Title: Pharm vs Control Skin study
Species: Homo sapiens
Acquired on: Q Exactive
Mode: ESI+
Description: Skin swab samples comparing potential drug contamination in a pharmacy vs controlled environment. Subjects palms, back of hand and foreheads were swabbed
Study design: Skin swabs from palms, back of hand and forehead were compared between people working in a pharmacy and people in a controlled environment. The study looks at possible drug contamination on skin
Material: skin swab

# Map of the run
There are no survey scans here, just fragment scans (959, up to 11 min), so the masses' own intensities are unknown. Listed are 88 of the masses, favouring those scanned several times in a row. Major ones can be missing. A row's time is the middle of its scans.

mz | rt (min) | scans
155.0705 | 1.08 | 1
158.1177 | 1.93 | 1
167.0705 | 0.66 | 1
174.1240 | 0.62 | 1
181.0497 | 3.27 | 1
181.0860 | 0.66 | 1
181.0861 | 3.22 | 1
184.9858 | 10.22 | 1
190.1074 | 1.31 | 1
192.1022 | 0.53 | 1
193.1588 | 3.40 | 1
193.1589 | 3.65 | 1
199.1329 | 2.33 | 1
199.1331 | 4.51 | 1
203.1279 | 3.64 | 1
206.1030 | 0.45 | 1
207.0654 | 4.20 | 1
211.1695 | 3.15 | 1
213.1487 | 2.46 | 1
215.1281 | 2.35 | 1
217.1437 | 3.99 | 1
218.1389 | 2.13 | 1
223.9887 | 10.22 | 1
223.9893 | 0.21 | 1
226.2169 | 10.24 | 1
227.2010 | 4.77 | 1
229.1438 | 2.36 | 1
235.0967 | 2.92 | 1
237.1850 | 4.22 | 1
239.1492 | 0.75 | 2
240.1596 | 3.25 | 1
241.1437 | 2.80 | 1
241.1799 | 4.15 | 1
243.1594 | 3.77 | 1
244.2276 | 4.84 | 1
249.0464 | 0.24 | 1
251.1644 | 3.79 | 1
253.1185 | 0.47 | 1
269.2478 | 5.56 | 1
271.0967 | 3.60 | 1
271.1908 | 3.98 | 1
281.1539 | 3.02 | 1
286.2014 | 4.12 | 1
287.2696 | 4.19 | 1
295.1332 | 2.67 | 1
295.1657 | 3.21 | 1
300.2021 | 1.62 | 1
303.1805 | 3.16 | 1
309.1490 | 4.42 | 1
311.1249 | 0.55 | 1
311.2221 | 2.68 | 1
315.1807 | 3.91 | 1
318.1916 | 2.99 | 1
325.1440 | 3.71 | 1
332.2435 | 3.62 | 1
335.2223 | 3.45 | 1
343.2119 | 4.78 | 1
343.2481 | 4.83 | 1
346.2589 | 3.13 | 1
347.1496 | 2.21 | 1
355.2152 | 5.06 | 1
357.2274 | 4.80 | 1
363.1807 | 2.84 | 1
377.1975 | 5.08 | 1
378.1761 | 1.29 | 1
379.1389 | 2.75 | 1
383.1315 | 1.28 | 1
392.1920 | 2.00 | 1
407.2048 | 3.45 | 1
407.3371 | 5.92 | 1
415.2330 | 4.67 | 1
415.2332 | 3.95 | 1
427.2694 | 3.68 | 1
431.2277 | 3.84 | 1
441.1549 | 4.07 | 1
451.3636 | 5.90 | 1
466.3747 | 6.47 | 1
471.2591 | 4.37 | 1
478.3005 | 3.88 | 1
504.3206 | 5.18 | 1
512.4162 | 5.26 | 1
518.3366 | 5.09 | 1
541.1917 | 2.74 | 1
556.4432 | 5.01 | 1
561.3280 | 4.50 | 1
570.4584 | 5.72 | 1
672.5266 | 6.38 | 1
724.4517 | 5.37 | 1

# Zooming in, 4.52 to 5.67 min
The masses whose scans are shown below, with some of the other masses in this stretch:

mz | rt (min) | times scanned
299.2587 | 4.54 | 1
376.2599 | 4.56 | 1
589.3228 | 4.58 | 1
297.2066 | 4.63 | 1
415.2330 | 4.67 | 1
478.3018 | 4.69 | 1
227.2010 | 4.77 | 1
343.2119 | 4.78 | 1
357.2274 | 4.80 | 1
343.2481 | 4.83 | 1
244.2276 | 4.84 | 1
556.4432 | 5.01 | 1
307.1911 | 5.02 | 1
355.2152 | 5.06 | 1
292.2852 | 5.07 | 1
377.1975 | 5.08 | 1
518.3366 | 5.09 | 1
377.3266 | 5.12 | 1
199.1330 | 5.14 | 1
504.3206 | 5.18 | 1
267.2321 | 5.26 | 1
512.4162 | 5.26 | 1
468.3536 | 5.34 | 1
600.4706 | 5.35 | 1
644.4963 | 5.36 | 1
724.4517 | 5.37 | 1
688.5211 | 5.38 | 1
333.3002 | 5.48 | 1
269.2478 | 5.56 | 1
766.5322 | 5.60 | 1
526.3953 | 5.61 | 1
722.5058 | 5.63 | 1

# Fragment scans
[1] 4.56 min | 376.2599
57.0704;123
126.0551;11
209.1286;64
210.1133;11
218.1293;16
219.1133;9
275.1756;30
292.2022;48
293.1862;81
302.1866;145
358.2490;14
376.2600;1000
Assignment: [M+H]+ of C21H33N3O3, probably CC(C)(C)C(=O)Nc1cc(NC(=O)C(C)(C)C)cc(NC(=O)C(C)(C)C)c1. Likely class: Benzene and substituted derivatives.
Peaks: 376.2600 precursor | 358.2490 C21H32N3O2+ (loss of H2O) | 302.1866 C17H24N3O2+ (loss of C4H10O) | 293.1862 C16H25N2O3+ (loss of C5H9N) | 292.2022 C16H26N3O2+ (*Nc1cc(NC(=O)C(C)(C)C)cc(NC(=O)C(C)(C)C)c1) | 275.1756 C16H23N2O2+ (*c1cc(NC(=O)C(C)(C)C)cc(NC(=O)C(C)(C)C)c1) | 219.1133 C12H15N2O2+ (loss of C9H19NO) | 218.1293 C12H16N3O+ (loss of C9H18O2) | 210.1133 C11H16NO3+ (loss of C10H18N2) | 209.1286 C11H17N2O2+ (loss of C10H17NO) | 126.0551 C6H8NO2+ | 57.0704 C4H9+ (*C(C)(C)C)
Structure candidates for C21H33N3O3 [M+H]+, most likely first: CC(C)(C)C(=O)Nc1cc(NC(=O)C(C)(C)C)cc(NC(=O)C(C)(C)C)c1 75% | none of these 25%

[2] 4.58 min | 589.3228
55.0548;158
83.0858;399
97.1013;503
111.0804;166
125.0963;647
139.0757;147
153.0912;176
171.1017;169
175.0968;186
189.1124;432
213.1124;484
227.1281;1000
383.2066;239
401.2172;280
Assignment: Tentative composition C29H49O12+.
Peaks: 401.2172 C20H33O8+ (loss of C9H16O4) | 383.2066 C20H31O7+ | 227.1281 C12H19O4+ | 213.1124 C11H17O4+ | 189.1124 C9H17O4+ | 175.0968 C8H15O4+ | 171.1017 C9H15O3+ | 153.0912 C9H13O2+ | 139.0757 C8H11O2+ | 125.0963 C8H13O+ | 111.0804 C7H11O+ | 97.1013 C7H13+ | 83.0858 C6H11+ | 55.0548 C4H7+

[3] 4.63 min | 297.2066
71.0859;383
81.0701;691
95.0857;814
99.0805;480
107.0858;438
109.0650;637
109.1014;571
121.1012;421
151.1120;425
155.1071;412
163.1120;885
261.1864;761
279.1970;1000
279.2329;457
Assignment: The ion is C17H29O4+.
Peaks: 163.1120 C11H15O+ (loss of C6H14O3) | 155.1071 C9H15O2+ (loss of C8H14O2) | 151.1120 C10H15O+ (loss of C7H14O3) | 121.1012 C9H13+ (loss of C8H16O4) | 109.1014 C8H13+ (loss of C9H16O4) | 109.0650 C7H9O+ (loss of C10H20O3) | 107.0858 C8H11+ (loss of C9H18O4) | 99.0805 C6H11O+ (loss of C11H18O3) | 95.0857 C7H11+ | 81.0701 C6H9+ | 71.0859 C5H11+

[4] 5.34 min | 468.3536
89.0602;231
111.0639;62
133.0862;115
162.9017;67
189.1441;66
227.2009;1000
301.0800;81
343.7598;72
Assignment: Low-mass fragments fit 133.0862 C6H13O3+, 89.0602 C4H9O2+. Candidate ion formulas, none certain: C23H50NO8+ 0.47. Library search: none.

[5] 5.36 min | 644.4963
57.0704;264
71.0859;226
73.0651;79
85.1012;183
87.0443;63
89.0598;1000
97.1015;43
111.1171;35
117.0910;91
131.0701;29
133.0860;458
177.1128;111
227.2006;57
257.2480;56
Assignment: Tentatively CCCCCCCCCCCCOCCOCCOCCOCCOCCOCCOCCOCCOCCOCCO or a related isomer (C32H66O11, [M+NH4]+). Likely class: Organooxygen compounds.
Peaks: 257.2480 C16H33O2+ | 227.2006 C14H27O2+ | 177.1128 C8H17O4+ | 133.0860 C6H13O3+ | 117.0910 C6H13O2+ | 97.1015 C7H13+ | 89.0598 C4H9O2+ | 87.0443 C4H7O2+ | 85.1012 C6H13+ | 73.0651 C4H9O+ | 71.0859 C5H11+ | 57.0704 C4H9+

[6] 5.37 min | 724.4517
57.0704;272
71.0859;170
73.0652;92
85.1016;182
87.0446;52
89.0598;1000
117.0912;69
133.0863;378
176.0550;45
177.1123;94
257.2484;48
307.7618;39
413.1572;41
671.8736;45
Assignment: Tentatively CCCCCCCCCCCCOCCOCCOCCOCCOCCOCCOCCOCCOCCOCCOS(=O)(=O)O or a related isomer (C32H66O14S, [M+NH4]+).
Peaks: 257.2484 C16H33O2+ | 177.1123 C8H17O4+ | 176.0550 C6H10NO5+ | 133.0863 C6H13O3+ | 117.0912 C6H13O2+ | 89.0598 C4H9O2+ | 87.0446 C4H7O2+ | 85.1016 C6H13+ | 73.0652 C4H9O+ | 71.0859 C5H11+ | 57.0704 C4H9+

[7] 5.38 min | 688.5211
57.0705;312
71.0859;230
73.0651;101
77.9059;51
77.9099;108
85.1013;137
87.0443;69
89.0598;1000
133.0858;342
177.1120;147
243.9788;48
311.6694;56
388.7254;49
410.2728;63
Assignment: Tentatively CCCCCCCCCCCCOCCOCCOCCOCCOCCOCCOCCOCCOCCOCCOCCO or a related isomer (C34H70O12, [M+NH4]+). Likely class: Organooxygen compounds.
Peaks: 177.1120 C8H17O4+ | 133.0858 C6H13O3+ | 89.0598 C4H9O2+ | 87.0443 C4H7O2+ | 85.1013 C6H13+ | 73.0651 C4H9O+ | 71.0859 C5H11+ | 57.0705 C4H9+

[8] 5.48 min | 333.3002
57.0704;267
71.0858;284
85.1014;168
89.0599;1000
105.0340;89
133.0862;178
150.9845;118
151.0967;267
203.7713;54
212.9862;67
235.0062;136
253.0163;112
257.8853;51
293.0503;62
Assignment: Tentatively 2-[2-(2-tridecoxyethoxy)ethoxy]ethanol, CCCCCCCCCCCCCOCCOCCOCCO or a related isomer (C19H40O4, [M+H]+).
Peaks: 151.0967 C6H15O4+ (loss of C13H26) | 85.1014 C6H13+ | 71.0858 C5H11+ | 57.0704 C4H9+

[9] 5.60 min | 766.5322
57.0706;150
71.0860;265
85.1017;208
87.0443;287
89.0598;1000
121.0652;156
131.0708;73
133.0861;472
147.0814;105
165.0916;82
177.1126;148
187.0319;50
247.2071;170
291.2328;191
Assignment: Tentatively CCCCCCCCCc1ccc(OCCOCCOCCOCCOCCOCCOCCOCCOCCOCCOCCOCCO)cc1 or a related isomer (C39H72O13, [M+NH4]+). Likely class: Phenol ethers.
Peaks: 291.2328 C19H31O2+ | 177.1126 C8H17O4+ | 165.0916 C10H13O2+ | 147.0814 C10H11O+ | 133.0861 C6H13O3+ | 131.0708 C6H11O3+ | 121.0652 C8H9O+ | 89.0598 C4H9O2+ | 87.0443 C4H7O2+ | 85.1017 C6H13+ | 71.0860 C5H11+ | 57.0706 C4H9+
Structure candidates for C39H72O13 [M+NH4]+, most likely first: CCCCCCCCCc1ccc(OCCOCCOCCOCCOCCOCCOCCOCCOCCOCCOCCOCCO)cc1 34% | CCCCCCC(C)(C)c1ccc(OCCOCCOCCOCCOCCOCCOCCOCCOCCOCCOCCOCCO)cc1 10% | CCC(C)CCC(CC)c1ccc(OCCOCCOCCOCCOCCOCCOCCOCCOCCOCCOCCOCCO)cc1 6% | CCCCC(CCCC)c1ccc(OCCOCCOCCOCCOCCOCCOCCOCCOCCOCCOCCOCCO)cc1 3% | none of these 47%

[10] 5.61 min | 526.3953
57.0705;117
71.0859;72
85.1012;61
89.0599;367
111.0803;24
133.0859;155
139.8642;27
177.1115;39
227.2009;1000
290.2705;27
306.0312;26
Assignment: [M+NH4]+ of C26H52O9; probably CCCCCCCCCCCC(=O)OCCOCCOCCOCCOCCOCCOCCO or a near isomer.
Peaks: 227.2009 C14H27O2+ | 133.0859 C6H13O3+ | 89.0599 C4H9O2+ | 85.1012 C6H13+ | 71.0859 C5H11+ | 57.0705 C4H9+

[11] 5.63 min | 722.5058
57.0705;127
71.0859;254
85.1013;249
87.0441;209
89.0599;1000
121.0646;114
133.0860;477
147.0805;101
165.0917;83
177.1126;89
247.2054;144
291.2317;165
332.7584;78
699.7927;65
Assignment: Tentatively CCCCCCCCCc1ccc(OCCOCCOCCOCCOCCOCCOCCOCCOCCOCCOCCO)cc1 or a related isomer (C37H68O12, [M+NH4]+).
Peaks: 291.2317 C19H31O2+ | 247.2054 C17H27O+ | 177.1126 C8H17O4+ | 165.0917 C10H13O2+ | 147.0805 C10H11O+ | 133.0860 C6H13O3+ | 121.0646 C8H9O+ | 89.0599 C4H9O2+ | 87.0441 C4H7O2+ | 85.1013 C6H13+ | 71.0859 C5H11+ | 57.0705 C4H9+
Structure candidates for C37H68O12 [M+NH4]+, most likely first: CCCCCCCCCc1ccc(OCCOCCOCCOCCOCCOCCOCCOCCOCCOCCOCCO)cc1 37% | CCCCCCC(C)(C)c1ccc(OCCOCCOCCOCCOCCOCCOCCOCCOCCOCCOCCO)cc1 11% | CCC(C)CCC(CC)c1ccc(OCCOCCOCCOCCOCCOCCOCCOCCOCCOCCOCCO)cc1 6% | none of these 46%

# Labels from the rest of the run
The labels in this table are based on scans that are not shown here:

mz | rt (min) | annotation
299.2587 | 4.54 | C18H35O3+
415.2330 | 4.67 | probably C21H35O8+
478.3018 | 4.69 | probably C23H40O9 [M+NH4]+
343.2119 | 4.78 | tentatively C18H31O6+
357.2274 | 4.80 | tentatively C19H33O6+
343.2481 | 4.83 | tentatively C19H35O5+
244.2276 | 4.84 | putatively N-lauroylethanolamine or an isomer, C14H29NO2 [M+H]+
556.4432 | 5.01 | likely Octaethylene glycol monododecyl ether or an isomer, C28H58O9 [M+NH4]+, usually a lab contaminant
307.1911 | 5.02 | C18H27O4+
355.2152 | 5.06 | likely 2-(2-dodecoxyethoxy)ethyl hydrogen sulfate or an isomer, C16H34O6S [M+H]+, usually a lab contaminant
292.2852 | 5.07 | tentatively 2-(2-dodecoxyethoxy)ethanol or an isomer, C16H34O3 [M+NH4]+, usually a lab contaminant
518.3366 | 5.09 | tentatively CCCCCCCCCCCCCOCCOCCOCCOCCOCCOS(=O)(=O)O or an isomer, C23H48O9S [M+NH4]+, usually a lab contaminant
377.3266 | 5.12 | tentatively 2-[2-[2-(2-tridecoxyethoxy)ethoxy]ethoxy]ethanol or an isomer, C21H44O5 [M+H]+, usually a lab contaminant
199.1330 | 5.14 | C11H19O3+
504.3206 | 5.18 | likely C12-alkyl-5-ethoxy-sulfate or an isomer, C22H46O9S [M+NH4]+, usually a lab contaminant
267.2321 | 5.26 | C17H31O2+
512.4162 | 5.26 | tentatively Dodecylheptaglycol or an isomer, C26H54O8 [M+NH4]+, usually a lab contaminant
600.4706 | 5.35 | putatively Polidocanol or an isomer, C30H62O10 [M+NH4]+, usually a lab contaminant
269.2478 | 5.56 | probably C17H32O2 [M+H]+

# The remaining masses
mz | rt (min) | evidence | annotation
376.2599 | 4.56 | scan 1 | likely CC(C)(C)C(=O)Nc1cc(NC(=O)C(C)(C)C)cc(NC(=O)C(C)(C)C)c1, C21H33N3O3 [M+H]+, usually a lab contaminant
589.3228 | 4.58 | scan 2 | tentatively C29H49O12+
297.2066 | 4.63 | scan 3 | C17H29O4+
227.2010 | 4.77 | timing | probably [M+H-NH3]+ of the molecule that gives 244.2276 (putatively N-lauroylethanolamine or an isomer)
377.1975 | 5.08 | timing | probably [M+Na]+ of the molecule that gives 355.2152 (likely 2-(2-dodecoxyethoxy)ethyl hydrogen sulfate or an isomer), usually a lab contaminant
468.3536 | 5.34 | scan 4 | unassigned
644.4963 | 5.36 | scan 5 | tentatively CCCCCCCCCCCCOCCOCCOCCOCCOCCOCCOCCOCCOCCOCCO or an isomer, C32H66O11 [M+NH4]+, usually a lab contaminant
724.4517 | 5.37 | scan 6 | tentatively CCCCCCCCCCCCOCCOCCOCCOCCOCCOCCOCCOCCOCCOCCOS(=O)(=O)O or an isomer, C32H66O14S [M+NH4]+, usually a lab contaminant
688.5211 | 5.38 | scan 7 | tentatively CCCCCCCCCCCCOCCOCCOCCOCCOCCOCCOCCOCCOCCOCCOCCO or an isomer, C34H70O12 [M+NH4]+, usually a lab contaminant
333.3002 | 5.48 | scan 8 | tentatively 2-[2-(2-tridecoxyethoxy)ethoxy]ethanol or an isomer, C19H40O4 [M+H]+, usually a lab contaminant
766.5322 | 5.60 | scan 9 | tentatively CCCCCCCCCc1ccc(OCCOCCOCCOCCOCCOCCOCCOCCOCCOCCOCCOCCO)cc1 or an isomer, C39H72O13 [M+NH4]+, usually a lab contaminant
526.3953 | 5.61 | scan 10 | likely CCCCCCCCCCCC(=O)OCCOCCOCCOCCOCCOCCOCCO or an isomer, C26H52O9 [M+NH4]+, usually a lab contaminant
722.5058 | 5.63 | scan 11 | tentatively CCCCCCCCCc1ccc(OCCOCCOCCOCCOCCOCCOCCOCCOCCOCCOCCO)cc1 or an isomer, C37H68O12 [M+NH4]+, usually a lab contaminant

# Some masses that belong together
- At 4.84 min, 2 masses probably come from one molecule, putatively N-lauroylethanolamine or an isomer (C14H29NO2): 244.2276 [M+H]+ and 227.2010 [M+H-NH3]+.
- At 5.06 min, 2 masses probably come from one molecule, likely 2-(2-dodecoxyethoxy)ethyl hydrogen sulfate or an isomer (C16H34O6S), usually a lab contaminant: 355.2152 [M+H]+ and 377.1975 [M+Na]+.